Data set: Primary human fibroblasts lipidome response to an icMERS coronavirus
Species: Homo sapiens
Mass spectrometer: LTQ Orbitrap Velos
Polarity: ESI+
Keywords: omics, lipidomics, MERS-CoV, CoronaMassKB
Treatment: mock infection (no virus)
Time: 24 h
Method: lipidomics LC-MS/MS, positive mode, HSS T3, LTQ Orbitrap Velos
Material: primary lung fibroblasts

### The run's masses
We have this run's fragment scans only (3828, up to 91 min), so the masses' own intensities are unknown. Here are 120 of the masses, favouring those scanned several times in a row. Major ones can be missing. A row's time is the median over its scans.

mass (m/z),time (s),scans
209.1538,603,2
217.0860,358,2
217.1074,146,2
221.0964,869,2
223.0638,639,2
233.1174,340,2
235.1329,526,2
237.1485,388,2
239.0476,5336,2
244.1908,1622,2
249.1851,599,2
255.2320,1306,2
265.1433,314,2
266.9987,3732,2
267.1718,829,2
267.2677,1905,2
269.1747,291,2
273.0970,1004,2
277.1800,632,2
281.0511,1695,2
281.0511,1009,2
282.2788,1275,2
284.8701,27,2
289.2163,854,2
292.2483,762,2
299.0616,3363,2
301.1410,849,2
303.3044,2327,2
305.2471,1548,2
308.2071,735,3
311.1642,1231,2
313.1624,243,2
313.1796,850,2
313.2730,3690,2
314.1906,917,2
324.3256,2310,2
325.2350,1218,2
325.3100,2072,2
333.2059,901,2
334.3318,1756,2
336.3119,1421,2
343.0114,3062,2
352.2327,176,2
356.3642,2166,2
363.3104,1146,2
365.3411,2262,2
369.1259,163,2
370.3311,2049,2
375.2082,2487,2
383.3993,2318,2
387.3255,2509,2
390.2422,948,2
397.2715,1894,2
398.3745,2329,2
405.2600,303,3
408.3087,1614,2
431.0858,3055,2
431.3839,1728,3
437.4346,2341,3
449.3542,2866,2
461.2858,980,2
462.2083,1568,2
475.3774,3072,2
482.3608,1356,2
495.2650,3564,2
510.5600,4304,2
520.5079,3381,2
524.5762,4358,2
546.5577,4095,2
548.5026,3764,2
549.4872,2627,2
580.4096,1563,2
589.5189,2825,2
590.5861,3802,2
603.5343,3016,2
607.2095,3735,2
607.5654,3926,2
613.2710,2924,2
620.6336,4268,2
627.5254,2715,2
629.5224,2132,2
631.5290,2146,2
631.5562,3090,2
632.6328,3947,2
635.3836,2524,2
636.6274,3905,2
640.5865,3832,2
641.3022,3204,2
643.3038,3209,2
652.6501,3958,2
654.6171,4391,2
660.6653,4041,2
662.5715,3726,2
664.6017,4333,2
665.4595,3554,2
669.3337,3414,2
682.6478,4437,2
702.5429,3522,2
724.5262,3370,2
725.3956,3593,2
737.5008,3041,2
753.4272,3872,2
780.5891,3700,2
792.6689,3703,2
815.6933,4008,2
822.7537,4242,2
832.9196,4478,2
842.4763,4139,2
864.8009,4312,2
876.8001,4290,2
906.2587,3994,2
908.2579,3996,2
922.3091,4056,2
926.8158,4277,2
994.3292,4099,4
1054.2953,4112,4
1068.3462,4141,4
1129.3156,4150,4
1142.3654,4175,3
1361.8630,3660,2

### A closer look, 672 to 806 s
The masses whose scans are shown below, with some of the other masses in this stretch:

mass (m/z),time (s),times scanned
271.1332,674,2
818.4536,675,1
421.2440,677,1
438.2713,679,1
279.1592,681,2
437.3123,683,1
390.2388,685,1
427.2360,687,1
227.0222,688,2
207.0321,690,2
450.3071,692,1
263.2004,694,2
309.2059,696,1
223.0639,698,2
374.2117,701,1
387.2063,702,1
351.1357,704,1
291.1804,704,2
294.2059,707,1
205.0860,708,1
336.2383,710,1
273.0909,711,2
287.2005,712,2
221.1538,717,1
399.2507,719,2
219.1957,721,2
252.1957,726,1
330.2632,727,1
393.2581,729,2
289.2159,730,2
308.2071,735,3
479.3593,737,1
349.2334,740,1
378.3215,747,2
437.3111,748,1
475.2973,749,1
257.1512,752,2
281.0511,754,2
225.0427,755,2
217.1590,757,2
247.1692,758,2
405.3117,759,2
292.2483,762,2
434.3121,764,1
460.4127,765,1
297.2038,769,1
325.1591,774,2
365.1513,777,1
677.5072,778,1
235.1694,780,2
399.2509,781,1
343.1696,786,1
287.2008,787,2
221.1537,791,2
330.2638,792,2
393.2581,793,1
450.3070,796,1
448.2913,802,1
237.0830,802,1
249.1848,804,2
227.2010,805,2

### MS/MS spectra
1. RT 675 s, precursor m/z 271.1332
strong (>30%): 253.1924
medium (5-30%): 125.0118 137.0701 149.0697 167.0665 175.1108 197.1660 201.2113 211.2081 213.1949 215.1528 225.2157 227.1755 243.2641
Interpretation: Ion formula C17H19O3+; adduct and structure open. This scan alone may not settle the call. Much of the strong signal is not assigned to this ion.

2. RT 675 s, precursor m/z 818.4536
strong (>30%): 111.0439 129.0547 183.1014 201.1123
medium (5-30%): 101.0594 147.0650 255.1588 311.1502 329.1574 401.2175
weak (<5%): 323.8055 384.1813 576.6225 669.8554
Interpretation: [M+NH4]+ of C40H64O16; best candidate, uncertain: O=C1CCCCC(=O)OCCCCOC(=O)CCCCC(=O)OCCCCOC(=O)CCCCC(=O)OCCCCOC(=O)CCCCC(=O)OCCCCO1.
Possible structures for C40H64O16 [M+NH4]+ (probability):
O=C1CCCCC(=O)OCCCCOC(=O)CCCCC(=O)OCCCCOC(=O)CCCCC(=O)OCCCCOC(=O)CCCCC(=O)OCCCCO1 0.60
something else 0.40
Assigned peaks:
m/z 401.2175 C20H33O8+
m/z 311.1502 C16H23O6+
m/z 255.1588 C14H23O4+
m/z 201.1123 C10H17O4+
m/z 183.1014 C10H15O3+
m/z 147.0650 C6H11O4+
m/z 129.0547 C6H9O3+
m/z 111.0439 C6H7O2+
m/z 101.0594 C5H9O2+

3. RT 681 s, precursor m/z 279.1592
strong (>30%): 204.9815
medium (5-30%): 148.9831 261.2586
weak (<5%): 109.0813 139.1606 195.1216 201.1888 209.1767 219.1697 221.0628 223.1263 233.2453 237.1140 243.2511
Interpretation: Ion formula C16H23O4+; adduct and structure open. This scan alone may not settle the call. Much of the strong signal is not assigned to this ion.

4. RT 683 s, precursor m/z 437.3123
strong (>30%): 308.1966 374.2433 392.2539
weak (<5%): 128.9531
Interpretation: Tentative composition C23H41N4O4+.
Assigned peaks:
m/z 392.2539 C21H34N3O4+
m/z 374.2433 C21H32N3O3+
m/z 308.1966 C16H26N3O3+

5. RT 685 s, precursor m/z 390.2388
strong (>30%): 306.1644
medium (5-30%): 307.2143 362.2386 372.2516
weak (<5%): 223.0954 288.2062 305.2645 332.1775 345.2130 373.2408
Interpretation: Tentative composition C21H32N3O4+. This scan alone may not settle the call.

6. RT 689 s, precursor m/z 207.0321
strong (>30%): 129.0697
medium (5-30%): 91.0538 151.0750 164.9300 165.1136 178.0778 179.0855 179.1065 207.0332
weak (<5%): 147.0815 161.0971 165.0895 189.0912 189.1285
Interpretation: By mass alone: 91.0538 C7H7+. Possible markers: 91.0538 (benzyl or tropylium).

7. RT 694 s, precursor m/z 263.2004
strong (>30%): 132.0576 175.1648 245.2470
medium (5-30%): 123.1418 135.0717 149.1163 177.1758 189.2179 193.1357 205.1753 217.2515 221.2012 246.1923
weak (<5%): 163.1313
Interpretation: Ion formula C17H27O2+; adduct and structure open. This scan alone may not settle the call. Much of the strong signal is not assigned to this ion.

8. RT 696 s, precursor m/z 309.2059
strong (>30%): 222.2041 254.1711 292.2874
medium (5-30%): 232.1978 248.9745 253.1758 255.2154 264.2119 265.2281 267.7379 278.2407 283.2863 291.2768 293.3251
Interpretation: Ion formula C18H29O4+; adduct and structure open. This scan alone may not settle the call. Much of the strong signal is not assigned to this ion.

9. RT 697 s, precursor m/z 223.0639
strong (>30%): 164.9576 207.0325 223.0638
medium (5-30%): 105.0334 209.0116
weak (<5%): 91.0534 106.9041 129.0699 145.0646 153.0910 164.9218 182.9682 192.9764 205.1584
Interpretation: Reads as siloxane background ion.

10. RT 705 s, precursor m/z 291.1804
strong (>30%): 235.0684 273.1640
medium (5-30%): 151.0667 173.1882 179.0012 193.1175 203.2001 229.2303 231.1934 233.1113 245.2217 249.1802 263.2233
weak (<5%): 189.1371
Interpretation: Tentative composition C14H27O6+. This ion alone may not settle the call. Much of the strong signal is not assigned to this ion.

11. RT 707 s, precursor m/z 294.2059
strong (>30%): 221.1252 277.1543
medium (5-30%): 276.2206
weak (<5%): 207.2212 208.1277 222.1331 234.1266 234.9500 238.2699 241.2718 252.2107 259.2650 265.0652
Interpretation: Tentative composition C17H28NO3+. Much of the strong signal is not assigned to this ion.

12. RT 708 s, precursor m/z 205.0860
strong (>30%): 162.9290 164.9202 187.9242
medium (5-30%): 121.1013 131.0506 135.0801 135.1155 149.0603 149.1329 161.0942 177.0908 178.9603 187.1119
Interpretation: Tentative composition C12H13O3+. This spectrum alone may not be enough to confirm it.

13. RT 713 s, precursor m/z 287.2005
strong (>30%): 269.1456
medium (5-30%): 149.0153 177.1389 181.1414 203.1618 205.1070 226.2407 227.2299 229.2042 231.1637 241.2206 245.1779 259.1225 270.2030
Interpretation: Ion formula C19H27O2+; adduct and structure open. This scan alone may not settle the call. Much of the strong signal is not assigned to this ion.

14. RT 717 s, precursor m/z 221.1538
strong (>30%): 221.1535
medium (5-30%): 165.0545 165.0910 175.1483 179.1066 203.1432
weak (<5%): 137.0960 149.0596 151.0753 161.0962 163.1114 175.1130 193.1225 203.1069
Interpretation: Likely formula C14H20O2 ([M+H]+, ion C14H21O2+).
Assigned peaks:
m/z 221.1535 precursor
m/z 203.1432 C14H19O+
m/z 193.1225 C12H17O2+
m/z 179.1066 C11H15O2+
m/z 175.1483 C13H19+
m/z 165.0910 C10H13O2+
m/z 163.1114 C11H15O+
m/z 161.0962 C11H13O+
m/z 151.0753 C9H11O2+
m/z 149.0596 C9H9O2+
m/z 137.0960 C9H13O+

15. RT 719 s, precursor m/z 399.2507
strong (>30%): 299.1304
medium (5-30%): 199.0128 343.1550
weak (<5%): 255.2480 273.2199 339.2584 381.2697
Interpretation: Ion formula C18H40O7P+; adduct and structure open. This scan alone may not settle the call. Much of the strong signal is not assigned to this ion.

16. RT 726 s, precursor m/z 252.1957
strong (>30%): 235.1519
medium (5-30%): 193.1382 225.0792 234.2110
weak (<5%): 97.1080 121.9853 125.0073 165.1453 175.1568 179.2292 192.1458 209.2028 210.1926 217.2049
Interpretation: Tentative composition C15H26NO2+. Much of the strong signal is not assigned to this ion.

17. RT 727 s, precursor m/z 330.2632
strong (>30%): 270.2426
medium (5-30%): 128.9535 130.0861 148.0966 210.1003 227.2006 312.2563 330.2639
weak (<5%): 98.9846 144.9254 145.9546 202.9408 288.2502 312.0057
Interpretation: Losses from the precursor: C2H4O2 to 270.2426. Ranked ion formulas (unconfirmed): C18H36NO4+ 0.88. The first would be C18H35NO4 as [M+H]+. Assuming C18H36NO4+: assigned product ions: 270.2426 C16H32NO2+, 227.2006 C14H27O2+, 148.0966 C6H14NO3+, 130.0861 C6H12NO2+.

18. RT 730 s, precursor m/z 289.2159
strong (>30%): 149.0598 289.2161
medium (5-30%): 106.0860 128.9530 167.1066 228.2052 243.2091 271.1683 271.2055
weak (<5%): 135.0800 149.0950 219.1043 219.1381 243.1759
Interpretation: Ion formula C19H29O2+; adduct and structure open.
Assigned peaks:
m/z 289.2161 precursor
m/z 271.2055 C19H27O+
m/z 219.1381 C14H19O2+
m/z 167.1066 C10H15O2+
m/z 149.0950 C10H13O+
m/z 149.0598 C9H9O2+
m/z 135.0800 C9H11O+

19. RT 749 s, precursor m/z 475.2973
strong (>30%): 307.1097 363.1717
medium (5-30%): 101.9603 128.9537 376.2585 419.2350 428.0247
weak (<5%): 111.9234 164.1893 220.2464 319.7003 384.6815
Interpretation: Tentative composition C28H44O4P+. This spectrum alone may not be enough to confirm it.
Possible structures for C28H43O4P [M+H]+ (probability):
bis(2,4-ditert-butylphenyl) hydrogen phosphate, CC(C)(C)c1ccc(OP(=O)(O)Oc2ccc(C(C)(C)C)cc2C(C)(C)C)c(C(C)(C)C)c1 0.22
bis(3,5-ditert-butyl-4-hydroxyphenyl)phosphinic acid, CC(C)(C)c1cc(P(=O)(O)c2cc(C(C)(C)C)c(O)c(C(C)(C)C)c2)cc(C(C)(C)C)c1O 0.04
CC(C)(C)c1cc(-c2cc(C(C)(C)C)cc(C(C)(C)C)c2OP(O)O)c(O)c(C(C)(C)C)c1 0.03
bis(3,5-ditert-butylphenyl) hydrogen phosphate, CC(C)(C)c1cc(OP(=O)(O)Oc2cc(C(C)(C)C)cc(C(C)(C)C)c2)cc(C(C)(C)C)c1 0.03
something else 0.68
Assigned peaks:
m/z 419.2350 C24H36O4P+
m/z 363.1717 C20H28O4P+
m/z 307.1097 C16H20O4P+

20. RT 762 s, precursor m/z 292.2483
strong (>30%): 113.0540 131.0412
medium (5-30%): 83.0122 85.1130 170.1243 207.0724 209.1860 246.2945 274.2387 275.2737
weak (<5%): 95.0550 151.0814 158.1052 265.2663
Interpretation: Losses from the precursor: H2O to 274.2387. By mass alone: 83.0122 C4H3O2+.

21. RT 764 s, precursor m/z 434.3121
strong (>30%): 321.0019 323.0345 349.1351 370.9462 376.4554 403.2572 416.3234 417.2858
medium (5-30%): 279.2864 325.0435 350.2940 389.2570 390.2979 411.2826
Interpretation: Losses from the precursor: NH3 to 417.2858.

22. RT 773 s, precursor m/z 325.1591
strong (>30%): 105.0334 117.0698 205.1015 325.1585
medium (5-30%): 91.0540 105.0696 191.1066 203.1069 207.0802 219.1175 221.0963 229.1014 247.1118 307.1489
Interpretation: Ion formula C24H21O+; adduct and structure open.
Assigned peaks:
m/z 325.1585 precursor
m/z 307.1489 C24H19+
m/z 247.1118 C18H15O+
m/z 229.1014 C18H13+
m/z 221.0963 C16H13O+
m/z 219.1175 C17H15+
m/z 207.0802 C15H11O+
m/z 205.1015 C16H13+
m/z 117.0698 C9H9+
m/z 105.0696 C8H9+
m/z 105.0334 C7H5O+
m/z 91.0540 C7H7+

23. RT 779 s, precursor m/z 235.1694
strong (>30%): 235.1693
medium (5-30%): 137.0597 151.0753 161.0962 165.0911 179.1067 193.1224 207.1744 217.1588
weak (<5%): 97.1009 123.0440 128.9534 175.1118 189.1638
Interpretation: Ion formula C15H23O2+; adduct and structure open.
Assigned peaks:
m/z 235.1693 precursor
m/z 217.1588 C15H21O+
m/z 207.1744 C14H23O+
m/z 193.1224 C12H17O2+
m/z 189.1638 C14H21+
m/z 179.1067 C11H15O2+
m/z 175.1118 C12H15O+
m/z 165.0911 C10H13O2+
m/z 161.0962 C11H13O+
m/z 151.0753 C9H11O2+
m/z 137.0597 C8H9O2+
m/z 123.0440 C7H7O2+
m/z 97.1009 C7H13+

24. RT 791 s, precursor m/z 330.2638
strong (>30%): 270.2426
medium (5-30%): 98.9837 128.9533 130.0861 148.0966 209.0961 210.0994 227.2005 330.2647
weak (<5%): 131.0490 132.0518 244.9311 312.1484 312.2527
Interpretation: Likely formula C18H35NO4 ([M+H]+, ion C18H36NO4+). Likely class: Fatty Acyls.
Possible structures for C18H35NO4 [M+H]+ (probability):
2-[dodecanoyl(2-hydroxyethyl)amino]ethyl acetate, CCCCCCCCCCCC(=O)N(CCO)CCOC(C)=O 0.20
CCCCCCCCCCCCNC(C(=O)O)C(C)OC(C)=O 0.04
something else 0.76
Assigned peaks:
m/z 330.2647 precursor
m/z 270.2426 C16H32NO2+
m/z 227.2005 C14H27O2+
m/z 148.0966 C6H14NO3+
m/z 130.0861 C6H12NO2+

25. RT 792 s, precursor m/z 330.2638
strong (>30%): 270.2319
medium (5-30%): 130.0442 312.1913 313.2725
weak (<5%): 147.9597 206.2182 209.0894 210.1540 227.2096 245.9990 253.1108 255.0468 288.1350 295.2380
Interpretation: Tentative composition C18H36NO4+. Much of the strong signal is not assigned to this ion.

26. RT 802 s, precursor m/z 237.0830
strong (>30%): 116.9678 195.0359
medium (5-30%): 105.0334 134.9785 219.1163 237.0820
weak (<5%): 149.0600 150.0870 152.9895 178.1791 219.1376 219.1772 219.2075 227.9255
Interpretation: Reads as inorganic or metal-containing ion.

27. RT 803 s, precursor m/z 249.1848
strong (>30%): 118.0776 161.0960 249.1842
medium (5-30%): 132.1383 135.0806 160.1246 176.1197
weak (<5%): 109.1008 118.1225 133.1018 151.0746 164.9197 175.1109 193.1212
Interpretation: Ion formula C16H25O2+; adduct and structure open.
Assigned peaks:
m/z 249.1842 precursor
m/z 175.1109 C12H15O+
m/z 161.0960 C11H13O+
m/z 160.1246 C12H16+•
m/z 135.0806 C9H11O+
m/z 118.0776 C9H10+•

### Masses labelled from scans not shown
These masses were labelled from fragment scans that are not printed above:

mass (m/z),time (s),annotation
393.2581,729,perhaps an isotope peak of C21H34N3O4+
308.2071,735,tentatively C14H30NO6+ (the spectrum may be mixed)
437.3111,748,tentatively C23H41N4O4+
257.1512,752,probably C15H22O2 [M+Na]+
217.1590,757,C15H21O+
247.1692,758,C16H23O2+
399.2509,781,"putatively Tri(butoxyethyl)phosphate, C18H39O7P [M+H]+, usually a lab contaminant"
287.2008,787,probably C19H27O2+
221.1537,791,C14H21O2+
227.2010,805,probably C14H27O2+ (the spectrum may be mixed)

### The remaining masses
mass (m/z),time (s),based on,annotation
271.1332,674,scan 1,probably C17H19O3+ (the spectrum may be mixed)
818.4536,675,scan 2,"tentatively O=C1CCCCC(=O)OCCCCOC(=O)CCCCC(=O)OCCCCOC(=O)CCCCC(=O)OCCCCOC(=O)CCCCC(=O)OCCCCO1, C40H64O16 [M+NH4]+, usually a lab contaminant"
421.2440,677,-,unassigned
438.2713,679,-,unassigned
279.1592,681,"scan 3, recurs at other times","probably C16H23O4+ (the spectrum may be mixed) (perhaps background, or a peak's tail)"
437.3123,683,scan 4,tentatively C23H41N4O4+
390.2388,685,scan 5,tentatively C21H32N3O4+
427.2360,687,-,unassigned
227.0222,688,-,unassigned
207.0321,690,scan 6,unassigned
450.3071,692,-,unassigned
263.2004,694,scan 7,probably C17H27O2+ (the spectrum may be mixed)
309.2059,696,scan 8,probably C18H29O4+ (the spectrum may be mixed)
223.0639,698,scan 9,probably a siloxane background ion
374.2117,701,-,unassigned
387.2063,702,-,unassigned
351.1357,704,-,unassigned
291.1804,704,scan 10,tentatively C14H27O6+ (the spectrum may be mixed)
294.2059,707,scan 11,tentatively C17H28NO3+ (the spectrum may be mixed)
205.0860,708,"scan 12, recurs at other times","tentatively C12H13O3+ (perhaps background, or a peak's tail)"
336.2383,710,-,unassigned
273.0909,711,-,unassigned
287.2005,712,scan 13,probably C19H27O2+ (the spectrum may be mixed)
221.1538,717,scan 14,probably C14H20O2 [M+H]+
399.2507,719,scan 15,probably C18H40O7P+ (the spectrum may be mixed)
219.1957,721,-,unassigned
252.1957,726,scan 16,tentatively C15H26NO2+ (the spectrum may be mixed)
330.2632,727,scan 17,unassigned
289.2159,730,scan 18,C19H29O2+
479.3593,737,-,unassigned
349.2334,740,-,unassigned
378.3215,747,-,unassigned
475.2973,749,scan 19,tentatively C28H44O4P+
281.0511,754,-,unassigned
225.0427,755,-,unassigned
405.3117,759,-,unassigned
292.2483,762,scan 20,unassigned
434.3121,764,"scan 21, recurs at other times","unassigned (perhaps background, or a peak's tail)"
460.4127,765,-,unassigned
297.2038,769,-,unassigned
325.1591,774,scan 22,C24H21O+
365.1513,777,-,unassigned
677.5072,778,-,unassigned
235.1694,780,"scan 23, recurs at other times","C15H23O2+ (perhaps background, or a peak's tail)"
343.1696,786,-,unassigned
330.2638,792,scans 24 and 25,probably C18H35NO4 [M+H]+
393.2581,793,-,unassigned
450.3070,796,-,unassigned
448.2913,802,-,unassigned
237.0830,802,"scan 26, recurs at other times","probably an inorganic or metal-containing ion (perhaps background, or a peak's tail)"
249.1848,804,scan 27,C16H25O2+